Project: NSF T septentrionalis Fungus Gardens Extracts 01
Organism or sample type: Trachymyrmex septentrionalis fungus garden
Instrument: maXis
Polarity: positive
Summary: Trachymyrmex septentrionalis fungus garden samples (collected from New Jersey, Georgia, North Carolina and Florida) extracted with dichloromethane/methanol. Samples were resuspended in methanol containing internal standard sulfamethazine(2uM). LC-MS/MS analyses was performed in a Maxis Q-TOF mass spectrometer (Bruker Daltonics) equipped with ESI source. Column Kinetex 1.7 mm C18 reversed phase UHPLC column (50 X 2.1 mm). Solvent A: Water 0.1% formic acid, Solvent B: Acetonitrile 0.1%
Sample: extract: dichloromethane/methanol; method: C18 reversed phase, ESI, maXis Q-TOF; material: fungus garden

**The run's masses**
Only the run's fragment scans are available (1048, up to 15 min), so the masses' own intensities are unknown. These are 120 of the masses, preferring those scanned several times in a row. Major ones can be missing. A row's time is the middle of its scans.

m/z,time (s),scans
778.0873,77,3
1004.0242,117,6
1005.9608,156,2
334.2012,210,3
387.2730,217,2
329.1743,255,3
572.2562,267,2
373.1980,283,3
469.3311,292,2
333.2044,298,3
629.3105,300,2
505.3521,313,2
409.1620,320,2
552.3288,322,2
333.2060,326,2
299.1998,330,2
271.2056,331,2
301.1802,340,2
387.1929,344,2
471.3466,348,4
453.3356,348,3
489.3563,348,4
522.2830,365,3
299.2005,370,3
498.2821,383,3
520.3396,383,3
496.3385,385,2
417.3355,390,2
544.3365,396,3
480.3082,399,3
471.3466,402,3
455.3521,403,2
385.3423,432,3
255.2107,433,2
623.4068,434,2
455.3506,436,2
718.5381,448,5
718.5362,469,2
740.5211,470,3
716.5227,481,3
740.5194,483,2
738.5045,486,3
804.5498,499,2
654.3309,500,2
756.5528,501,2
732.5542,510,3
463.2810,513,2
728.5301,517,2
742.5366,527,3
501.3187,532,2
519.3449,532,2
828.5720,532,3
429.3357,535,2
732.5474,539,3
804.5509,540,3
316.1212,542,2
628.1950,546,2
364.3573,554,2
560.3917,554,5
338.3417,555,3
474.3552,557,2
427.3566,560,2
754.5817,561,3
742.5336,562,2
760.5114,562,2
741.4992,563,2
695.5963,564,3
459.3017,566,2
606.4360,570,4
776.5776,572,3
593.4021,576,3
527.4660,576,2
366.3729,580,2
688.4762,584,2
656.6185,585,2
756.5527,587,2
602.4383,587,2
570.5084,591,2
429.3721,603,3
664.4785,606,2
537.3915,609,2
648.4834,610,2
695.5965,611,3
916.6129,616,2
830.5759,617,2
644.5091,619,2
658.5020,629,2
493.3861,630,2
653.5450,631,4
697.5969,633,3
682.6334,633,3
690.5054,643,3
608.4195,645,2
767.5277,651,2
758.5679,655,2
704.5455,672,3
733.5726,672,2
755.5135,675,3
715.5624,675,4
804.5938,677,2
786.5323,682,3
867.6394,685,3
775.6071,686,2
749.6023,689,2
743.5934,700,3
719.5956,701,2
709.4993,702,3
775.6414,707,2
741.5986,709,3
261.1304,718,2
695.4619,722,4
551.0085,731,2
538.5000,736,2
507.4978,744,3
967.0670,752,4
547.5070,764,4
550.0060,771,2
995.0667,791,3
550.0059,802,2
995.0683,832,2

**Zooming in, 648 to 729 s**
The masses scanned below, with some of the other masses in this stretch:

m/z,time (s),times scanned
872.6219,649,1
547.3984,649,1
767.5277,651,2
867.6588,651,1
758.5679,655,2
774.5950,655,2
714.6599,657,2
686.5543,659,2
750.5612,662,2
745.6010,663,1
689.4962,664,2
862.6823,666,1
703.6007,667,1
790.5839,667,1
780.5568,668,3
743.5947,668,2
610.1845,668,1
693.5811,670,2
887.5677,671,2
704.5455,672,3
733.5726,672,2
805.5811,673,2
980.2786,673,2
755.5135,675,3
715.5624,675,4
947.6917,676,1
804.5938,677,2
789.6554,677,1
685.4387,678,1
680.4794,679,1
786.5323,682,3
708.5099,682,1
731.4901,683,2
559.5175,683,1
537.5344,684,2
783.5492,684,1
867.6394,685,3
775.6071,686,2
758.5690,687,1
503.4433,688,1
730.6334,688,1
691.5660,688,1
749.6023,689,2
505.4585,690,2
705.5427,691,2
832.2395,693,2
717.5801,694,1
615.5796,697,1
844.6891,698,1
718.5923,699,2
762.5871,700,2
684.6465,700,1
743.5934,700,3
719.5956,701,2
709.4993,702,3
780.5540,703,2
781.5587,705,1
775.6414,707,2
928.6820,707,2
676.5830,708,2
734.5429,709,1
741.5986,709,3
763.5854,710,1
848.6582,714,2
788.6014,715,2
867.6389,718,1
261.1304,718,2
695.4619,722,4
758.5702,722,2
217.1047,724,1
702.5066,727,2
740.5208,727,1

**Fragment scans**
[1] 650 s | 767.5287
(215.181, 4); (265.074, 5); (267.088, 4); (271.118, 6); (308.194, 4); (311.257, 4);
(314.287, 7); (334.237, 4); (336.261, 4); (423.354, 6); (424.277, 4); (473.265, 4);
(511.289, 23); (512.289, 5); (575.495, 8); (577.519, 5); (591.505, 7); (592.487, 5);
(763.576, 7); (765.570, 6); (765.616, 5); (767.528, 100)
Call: Tentative composition C41H76NaO11+. This ion alone may not settle the call.

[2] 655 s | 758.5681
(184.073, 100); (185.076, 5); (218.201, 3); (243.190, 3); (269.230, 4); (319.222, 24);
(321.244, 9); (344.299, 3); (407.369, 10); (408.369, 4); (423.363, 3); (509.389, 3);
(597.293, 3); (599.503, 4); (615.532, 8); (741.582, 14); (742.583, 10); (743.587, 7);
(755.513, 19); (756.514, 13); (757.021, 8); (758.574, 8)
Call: PC 34:2, C42H80NO8P, [M+H]+; phosphatidylcholine by its class-specific fragments.
Annotated peaks: 184.073 C5H15NO4P+ | 599.503 C39H67O4+ | 615.532 C40H71O4+ | 758.574 C42H81NO8P+ precursor

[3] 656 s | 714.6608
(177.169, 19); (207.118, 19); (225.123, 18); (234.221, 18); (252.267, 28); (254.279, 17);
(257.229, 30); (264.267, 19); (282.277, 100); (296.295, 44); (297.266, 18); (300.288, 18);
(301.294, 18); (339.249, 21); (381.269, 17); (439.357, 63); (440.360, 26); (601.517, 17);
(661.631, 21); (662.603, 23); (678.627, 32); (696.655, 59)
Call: The ion is C43H88NO6+. A better scan would help confirm this.

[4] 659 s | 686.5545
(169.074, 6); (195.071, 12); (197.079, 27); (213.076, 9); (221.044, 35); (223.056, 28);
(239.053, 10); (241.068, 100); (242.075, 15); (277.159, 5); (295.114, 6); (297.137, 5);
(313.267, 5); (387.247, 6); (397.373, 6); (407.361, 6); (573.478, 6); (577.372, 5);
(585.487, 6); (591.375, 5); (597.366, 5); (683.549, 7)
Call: Tentative composition C39H76NO8+. A better scan would help confirm this. Much of the strong signal is not assigned to this ion.

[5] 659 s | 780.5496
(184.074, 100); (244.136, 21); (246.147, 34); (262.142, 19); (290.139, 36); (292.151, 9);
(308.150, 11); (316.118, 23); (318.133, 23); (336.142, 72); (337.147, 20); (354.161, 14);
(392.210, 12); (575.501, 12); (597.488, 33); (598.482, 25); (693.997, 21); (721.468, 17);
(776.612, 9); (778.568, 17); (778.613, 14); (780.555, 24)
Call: Lipid: PC 36:5 (C44H78NO8P, [M+H]+).
Annotated peaks: 184.074 C5H15NO4P+ | 290.139 C16H20NO4+ | 308.150 C16H22NO5+ | 316.118 C17H18NO5+ | 318.133 C17H20NO5+ | 392.210 C22H33O4P+• | 575.501 C37H67O4+ | 597.488 C39H65O4+ | 780.555 C44H79NO8P+ precursor

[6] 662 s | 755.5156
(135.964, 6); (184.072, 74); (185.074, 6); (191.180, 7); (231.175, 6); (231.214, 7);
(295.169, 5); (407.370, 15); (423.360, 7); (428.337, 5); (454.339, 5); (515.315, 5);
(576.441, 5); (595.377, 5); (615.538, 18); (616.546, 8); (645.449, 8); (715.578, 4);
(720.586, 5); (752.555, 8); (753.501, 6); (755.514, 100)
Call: Likely siloxane background ion. A better scan would help confirm this. Confidence 0.93.

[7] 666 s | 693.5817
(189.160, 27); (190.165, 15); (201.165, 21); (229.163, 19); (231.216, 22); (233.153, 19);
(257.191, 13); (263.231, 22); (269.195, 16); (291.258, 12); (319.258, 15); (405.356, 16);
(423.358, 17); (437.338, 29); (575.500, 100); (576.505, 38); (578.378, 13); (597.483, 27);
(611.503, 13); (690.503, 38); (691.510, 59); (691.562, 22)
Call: Tentative composition C46H77O4+.

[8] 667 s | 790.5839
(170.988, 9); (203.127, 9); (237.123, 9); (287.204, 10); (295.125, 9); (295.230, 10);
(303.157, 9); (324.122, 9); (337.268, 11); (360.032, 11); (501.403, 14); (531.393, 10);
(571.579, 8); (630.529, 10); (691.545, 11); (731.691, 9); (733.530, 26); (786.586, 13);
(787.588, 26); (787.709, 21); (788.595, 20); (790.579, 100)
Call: Formula: undetermined. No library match.

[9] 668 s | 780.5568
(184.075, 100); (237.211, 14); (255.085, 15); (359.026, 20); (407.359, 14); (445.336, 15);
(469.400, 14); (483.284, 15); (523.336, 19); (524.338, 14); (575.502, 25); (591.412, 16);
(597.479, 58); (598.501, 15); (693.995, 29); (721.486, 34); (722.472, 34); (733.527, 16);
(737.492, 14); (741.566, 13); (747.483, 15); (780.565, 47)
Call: Fragments are those of a phosphatidylcholine. Mass fits PC 36:5, C44H78NO8P, as [M+H]+.
Annotated peaks: 575.502 C37H67O4+ | 722.472 C40H69NO8P+ (loss of C4H10)

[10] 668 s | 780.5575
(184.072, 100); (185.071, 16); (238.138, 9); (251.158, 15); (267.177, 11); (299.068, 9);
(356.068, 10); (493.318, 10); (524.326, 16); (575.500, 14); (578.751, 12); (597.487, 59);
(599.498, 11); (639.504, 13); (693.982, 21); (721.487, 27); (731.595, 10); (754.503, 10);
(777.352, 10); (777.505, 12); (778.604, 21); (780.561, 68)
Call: Level 3: PC 36:5 | C44H78NO8P | [M+H]+.
Annotated peaks: 299.068 C13H16O6P+ | 524.326 C29H49O6P+• | 575.500 C37H67O4+ | 780.561 C44H79NO8P+ precursor

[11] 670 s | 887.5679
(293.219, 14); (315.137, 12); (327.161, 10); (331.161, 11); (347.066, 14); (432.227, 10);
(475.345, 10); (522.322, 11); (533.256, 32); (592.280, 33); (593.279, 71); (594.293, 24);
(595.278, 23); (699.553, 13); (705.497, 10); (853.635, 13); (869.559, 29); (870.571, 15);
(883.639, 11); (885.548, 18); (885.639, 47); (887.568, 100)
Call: Tentative composition C55H75N4O6+. Confidence 0.65. Likely class: Tetrapyrroles and derivatives.
Annotated peaks: 293.219 C12H29N4O4+ | 315.137 C22H19O2+ | 331.161 C13H23N4O6+ | 347.066 C19H11N2O5+ | 432.227 C26H30N3O3+ | 522.322 C32H44NO5+ | 592.280 C36H38N3O5+ | 593.279 C37H39NO6+• | 595.278 C36H39N2O6+ | 869.559 C55H73N4O5+ (loss of H2O) | 887.568 C55H75N4O6+ precursor

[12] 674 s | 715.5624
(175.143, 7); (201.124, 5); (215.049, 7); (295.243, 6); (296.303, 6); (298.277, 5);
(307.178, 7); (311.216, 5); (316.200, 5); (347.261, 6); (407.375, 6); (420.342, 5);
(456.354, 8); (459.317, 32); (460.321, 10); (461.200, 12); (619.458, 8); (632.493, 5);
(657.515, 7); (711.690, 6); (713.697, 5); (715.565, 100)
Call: Tentative composition C46H76NaO4+. A better scan would help confirm this.

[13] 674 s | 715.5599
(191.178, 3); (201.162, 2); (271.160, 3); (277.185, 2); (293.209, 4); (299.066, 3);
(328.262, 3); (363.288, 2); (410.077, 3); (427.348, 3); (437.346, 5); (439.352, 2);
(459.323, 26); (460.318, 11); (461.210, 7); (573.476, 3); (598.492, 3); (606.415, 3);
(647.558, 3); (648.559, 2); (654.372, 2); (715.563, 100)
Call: Tentative composition C46H76NaO4+. A better scan would help confirm this.

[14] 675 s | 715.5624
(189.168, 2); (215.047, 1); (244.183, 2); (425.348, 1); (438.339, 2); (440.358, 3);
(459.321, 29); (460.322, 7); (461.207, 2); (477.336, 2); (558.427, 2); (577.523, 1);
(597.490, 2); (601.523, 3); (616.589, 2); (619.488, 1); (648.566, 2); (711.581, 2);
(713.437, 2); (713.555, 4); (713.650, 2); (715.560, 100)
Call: Tentative composition C46H76NaO4+.

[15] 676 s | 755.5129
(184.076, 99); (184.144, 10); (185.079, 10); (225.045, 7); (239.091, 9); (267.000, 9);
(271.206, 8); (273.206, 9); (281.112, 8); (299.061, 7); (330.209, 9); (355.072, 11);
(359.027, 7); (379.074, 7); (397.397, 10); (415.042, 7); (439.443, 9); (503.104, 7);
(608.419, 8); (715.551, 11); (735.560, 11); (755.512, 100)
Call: Likely siloxane background ion. A better scan would help confirm this. Confidence 0.93.

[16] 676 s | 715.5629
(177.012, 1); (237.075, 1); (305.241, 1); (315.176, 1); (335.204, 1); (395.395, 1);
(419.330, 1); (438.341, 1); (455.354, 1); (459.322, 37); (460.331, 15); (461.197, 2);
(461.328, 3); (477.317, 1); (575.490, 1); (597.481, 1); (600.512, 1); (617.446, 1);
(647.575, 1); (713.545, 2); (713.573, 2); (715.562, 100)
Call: Tentative composition C46H76NaO4+. Confidence 0.58.
Annotated peaks: 459.322 C30H44NaO2+ | 460.331 C30H45NaO2+• | 715.562 C46H76NaO4+ precursor

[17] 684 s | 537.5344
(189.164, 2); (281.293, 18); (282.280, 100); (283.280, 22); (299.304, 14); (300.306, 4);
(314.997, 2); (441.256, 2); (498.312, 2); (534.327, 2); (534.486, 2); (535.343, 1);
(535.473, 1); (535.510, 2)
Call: [M+H]+ of C34H68N2O2; a weak lead is N-[2-(hexadecanoylamino)ethyl]hexadecanamide, CCCCCCCCCCCCCCCC(=O)NCCNC(=O)CCCCCCCCCCCCCCC or something close to it. Confidence 0.59. Likely class: Fatty Acyls. A better scan would help confirm this.
Annotated peaks: 282.280 C18H36NO+

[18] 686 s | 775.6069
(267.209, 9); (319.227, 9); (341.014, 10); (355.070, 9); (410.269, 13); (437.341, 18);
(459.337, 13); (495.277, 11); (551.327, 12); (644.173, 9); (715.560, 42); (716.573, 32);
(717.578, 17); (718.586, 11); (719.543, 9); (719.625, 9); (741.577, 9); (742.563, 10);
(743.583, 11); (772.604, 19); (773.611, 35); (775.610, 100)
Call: Mass differences fit CH4O to 743.583, C4H8 to 719.543. Formula: undetermined. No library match.

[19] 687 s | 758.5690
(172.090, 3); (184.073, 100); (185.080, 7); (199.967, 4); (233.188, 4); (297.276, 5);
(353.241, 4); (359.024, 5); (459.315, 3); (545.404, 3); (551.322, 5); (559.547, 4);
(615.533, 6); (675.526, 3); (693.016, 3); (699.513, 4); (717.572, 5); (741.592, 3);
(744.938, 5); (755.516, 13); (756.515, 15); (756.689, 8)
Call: Fragments are those of a phosphatidylcholine. Mass fits PC 34:2, C42H80NO8P, as [M+H]+. Sum composition; the individual chains are not resolved.
Annotated peaks: 184.073 C5H15NO4P+ | 615.533 C40H71O4+

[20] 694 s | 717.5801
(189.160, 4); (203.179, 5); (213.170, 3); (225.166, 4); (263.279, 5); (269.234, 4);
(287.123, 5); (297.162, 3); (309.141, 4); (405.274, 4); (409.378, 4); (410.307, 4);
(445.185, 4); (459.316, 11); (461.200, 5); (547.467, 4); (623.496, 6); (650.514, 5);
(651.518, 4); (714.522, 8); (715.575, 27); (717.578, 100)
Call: Tentative composition C46H78NaO4+. This ion alone may not settle the call.

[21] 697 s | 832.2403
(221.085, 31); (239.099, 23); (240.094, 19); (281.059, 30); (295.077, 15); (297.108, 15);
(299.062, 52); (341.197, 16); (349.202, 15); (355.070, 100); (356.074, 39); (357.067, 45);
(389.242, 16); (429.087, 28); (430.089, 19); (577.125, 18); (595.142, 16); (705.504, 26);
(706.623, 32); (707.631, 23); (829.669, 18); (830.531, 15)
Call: Likely siloxane background ion. A better scan would help confirm this. Confidence 0.93.

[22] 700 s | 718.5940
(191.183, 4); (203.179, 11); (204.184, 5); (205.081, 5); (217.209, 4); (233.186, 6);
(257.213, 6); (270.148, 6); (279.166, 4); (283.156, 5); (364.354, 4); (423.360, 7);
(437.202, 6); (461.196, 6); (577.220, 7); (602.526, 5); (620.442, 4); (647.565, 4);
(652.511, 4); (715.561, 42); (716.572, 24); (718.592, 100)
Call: Tentative composition C42H81NNaO6+. This ion alone may not settle the call.

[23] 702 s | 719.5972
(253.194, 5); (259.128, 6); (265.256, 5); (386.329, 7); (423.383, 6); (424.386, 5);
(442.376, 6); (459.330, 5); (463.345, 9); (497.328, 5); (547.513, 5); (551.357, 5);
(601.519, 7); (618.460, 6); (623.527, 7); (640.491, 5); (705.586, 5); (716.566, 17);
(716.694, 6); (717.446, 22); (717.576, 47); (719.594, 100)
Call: Tentative composition C46H80NaO4+. A better scan would help confirm this.

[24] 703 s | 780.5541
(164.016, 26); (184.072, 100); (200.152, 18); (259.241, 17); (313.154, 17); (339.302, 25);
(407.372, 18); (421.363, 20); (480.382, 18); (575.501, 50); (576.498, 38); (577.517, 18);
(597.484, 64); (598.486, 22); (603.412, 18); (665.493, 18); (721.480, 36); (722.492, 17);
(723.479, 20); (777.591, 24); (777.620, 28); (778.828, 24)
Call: Tentative composition C44H79NO8P+. Confidence 0.57.
Annotated peaks: 184.072 C5H15NO4P+ | 259.241 C19H31+ | 575.501 C37H67O4+ | 576.498 C36H66NO4+ | 577.517 C37H69O4+ | 721.480 C41H70O8P+ (loss of C3H9N) | 723.479 C40H70NO8P+•

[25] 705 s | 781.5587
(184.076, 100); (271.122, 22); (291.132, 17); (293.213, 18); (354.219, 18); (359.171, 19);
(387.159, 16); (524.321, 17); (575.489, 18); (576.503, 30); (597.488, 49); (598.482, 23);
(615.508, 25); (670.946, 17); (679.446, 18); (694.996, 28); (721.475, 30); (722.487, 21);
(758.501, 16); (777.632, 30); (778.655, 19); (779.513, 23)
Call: Tentative composition C44H79NO8P+. The selected precursor is its M+1 isotope peak.

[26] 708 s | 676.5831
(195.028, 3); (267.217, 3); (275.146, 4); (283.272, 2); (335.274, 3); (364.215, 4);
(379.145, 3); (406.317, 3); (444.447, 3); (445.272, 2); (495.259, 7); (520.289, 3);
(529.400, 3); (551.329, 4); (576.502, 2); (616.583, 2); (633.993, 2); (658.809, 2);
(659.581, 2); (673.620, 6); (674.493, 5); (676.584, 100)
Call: Tentative composition C40H79NNaO5+. This ion alone may not settle the call.

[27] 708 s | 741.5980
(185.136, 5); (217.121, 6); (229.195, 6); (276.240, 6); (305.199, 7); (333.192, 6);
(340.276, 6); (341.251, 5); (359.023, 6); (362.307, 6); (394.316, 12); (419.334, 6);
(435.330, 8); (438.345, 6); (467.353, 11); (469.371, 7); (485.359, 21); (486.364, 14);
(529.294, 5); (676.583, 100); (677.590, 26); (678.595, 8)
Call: Tentative composition C47H81O6+. A better scan would help confirm this.

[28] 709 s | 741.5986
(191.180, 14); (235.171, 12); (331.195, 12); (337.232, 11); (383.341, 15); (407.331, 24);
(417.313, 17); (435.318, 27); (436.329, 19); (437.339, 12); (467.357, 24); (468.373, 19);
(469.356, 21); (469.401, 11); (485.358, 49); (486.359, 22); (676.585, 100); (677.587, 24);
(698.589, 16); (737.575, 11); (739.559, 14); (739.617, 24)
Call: Tentative composition C47H81O6+. A better scan would help confirm this.

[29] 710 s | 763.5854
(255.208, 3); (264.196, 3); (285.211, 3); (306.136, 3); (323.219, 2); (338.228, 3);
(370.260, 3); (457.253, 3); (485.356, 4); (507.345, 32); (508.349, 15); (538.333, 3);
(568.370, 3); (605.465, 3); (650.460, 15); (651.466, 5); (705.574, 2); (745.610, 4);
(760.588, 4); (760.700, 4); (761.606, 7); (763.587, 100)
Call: The ion is C47H80NaO6+. This ion alone may not settle the call.

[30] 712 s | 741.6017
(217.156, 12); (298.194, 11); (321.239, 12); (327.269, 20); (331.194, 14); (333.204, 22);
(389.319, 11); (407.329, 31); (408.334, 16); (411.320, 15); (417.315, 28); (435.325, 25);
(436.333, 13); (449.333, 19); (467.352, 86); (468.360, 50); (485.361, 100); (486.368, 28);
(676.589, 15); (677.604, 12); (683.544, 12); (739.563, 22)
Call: The ion is C47H81O6+. Confidence 0.95.
Annotated peaks: 327.269 C23H35O+ | 389.319 C29H41+ | 407.329 C29H43O+ | 436.333 C30H44O2+• | 467.352 C31H47O3+ | 468.360 C31H48O3+• | 485.361 C31H49O4+ | 486.368 C31H50O4+•

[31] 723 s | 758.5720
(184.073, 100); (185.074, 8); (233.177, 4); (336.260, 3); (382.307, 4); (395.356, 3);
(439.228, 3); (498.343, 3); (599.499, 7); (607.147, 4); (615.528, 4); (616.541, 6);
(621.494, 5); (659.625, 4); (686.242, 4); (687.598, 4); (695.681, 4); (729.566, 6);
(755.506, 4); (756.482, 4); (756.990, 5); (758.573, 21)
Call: PC 34:2, C42H80NO8P, [M+H]+; phosphatidylcholine by its class-specific fragments.
Annotated peaks: 184.073 C5H15NO4P+ | 616.541 C36H75NO4P+ | 758.573 C42H81NO8P+ precursor

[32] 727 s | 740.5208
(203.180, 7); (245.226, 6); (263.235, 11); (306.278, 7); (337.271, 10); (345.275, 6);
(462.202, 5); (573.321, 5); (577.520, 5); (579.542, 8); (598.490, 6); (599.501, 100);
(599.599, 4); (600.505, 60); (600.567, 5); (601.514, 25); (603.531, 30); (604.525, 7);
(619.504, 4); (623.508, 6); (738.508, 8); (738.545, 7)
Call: phosphatidylethanolamine; PE 36:4; C41H74NO8P; [M+H]+.
Annotated peaks: 245.226 C18H29+ | 306.278 C20H36NO+ | 577.520 C37H69O4+ | 599.501 C39H67O4+ | 619.504 C35H72O6P+

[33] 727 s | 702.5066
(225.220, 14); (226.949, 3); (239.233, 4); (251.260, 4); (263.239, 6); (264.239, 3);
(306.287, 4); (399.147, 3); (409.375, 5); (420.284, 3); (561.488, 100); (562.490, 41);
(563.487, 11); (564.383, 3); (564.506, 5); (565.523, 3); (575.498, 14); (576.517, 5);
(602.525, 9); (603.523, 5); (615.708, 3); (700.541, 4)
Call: Fragments are those of a phosphatidylethanolamine. Mass fits PE 33:2, C38H72NO8P, as [M+H]+.
Annotated peaks: 225.220 C15H29O+ | 561.488 C36H65O4+ | 602.525 C35H73NO4P+ (loss of C3O4)

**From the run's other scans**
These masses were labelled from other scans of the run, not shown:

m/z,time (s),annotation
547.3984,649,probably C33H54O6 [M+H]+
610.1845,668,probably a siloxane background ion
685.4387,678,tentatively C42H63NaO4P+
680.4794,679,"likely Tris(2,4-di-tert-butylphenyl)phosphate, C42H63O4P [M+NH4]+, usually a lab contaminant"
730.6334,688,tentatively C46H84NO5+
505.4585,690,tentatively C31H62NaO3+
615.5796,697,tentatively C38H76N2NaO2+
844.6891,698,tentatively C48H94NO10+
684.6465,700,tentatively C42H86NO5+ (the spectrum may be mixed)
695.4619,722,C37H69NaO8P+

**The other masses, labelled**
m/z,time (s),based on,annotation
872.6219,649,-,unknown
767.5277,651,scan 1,tentatively C41H76NaO11+
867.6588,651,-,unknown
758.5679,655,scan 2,"PC 34:2, C42H80NO8P [M+H]+"
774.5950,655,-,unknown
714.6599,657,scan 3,probably C43H88NO6+
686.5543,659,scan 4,tentatively C39H76NO8+ (the spectrum may be mixed)
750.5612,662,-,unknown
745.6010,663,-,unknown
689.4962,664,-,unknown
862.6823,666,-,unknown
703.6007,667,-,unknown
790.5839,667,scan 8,unknown
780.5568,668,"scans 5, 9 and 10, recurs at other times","PC 36:5, C44H78NO8P [M+H]+ (perhaps background, or a peak's tail)"
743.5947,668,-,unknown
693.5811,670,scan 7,tentatively C46H77O4+
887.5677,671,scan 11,tentatively C55H75N4O6+
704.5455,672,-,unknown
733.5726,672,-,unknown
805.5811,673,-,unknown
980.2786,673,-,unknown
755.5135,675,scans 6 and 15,probably a siloxane background ion
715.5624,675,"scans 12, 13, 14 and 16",tentatively C46H76NaO4+
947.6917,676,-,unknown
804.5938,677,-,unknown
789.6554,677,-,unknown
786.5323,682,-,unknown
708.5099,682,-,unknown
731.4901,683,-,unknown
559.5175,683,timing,"probably [M+Na]+ of the molecule that gives 537.5344 (tentatively N-[2-(hexadecanoylamino)ethyl]hexadecanamide or an isomer), usually a lab contaminant"
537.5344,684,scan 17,"tentatively N-[2-(hexadecanoylamino)ethyl]hexadecanamide or an isomer, C34H68N2O2 [M+H]+, usually a lab contaminant"
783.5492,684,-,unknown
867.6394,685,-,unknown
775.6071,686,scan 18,unknown
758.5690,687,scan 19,"PC 34:2, C42H80NO8P [M+H]+"
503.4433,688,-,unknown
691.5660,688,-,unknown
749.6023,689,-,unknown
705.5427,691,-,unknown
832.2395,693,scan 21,probably a siloxane background ion
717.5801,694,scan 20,tentatively C46H78NaO4+
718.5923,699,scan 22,tentatively C42H81NNaO6+
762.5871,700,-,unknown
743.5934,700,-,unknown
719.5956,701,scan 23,tentatively C46H80NaO4+
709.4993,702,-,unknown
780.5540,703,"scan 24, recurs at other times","tentatively C44H79NO8P+ (perhaps background, or a peak's tail)"
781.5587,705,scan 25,perhaps an isotope peak of C44H79NO8P+
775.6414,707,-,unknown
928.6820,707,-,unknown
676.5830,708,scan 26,tentatively C40H79NNaO5+
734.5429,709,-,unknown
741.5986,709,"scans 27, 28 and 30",tentatively C47H81O6+
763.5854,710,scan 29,probably C47H80NaO6+
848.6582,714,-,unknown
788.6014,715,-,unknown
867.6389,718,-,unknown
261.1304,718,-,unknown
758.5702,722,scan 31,"PC 34:2, C42H80NO8P [M+H]+"
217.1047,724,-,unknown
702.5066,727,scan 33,"PE 33:2, C38H72NO8P [M+H]+"
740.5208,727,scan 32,"PE 36:4, C41H74NO8P [M+H]+"

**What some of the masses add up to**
- At 684 s, 2 masses probably come from one molecule, tentatively N-[2-(hexadecanoylamino)ethyl]hexadecanamide or an isomer (C34H68N2O2), usually a lab contaminant: 537.5344 [M+H]+ and 559.5175 [M+Na]+.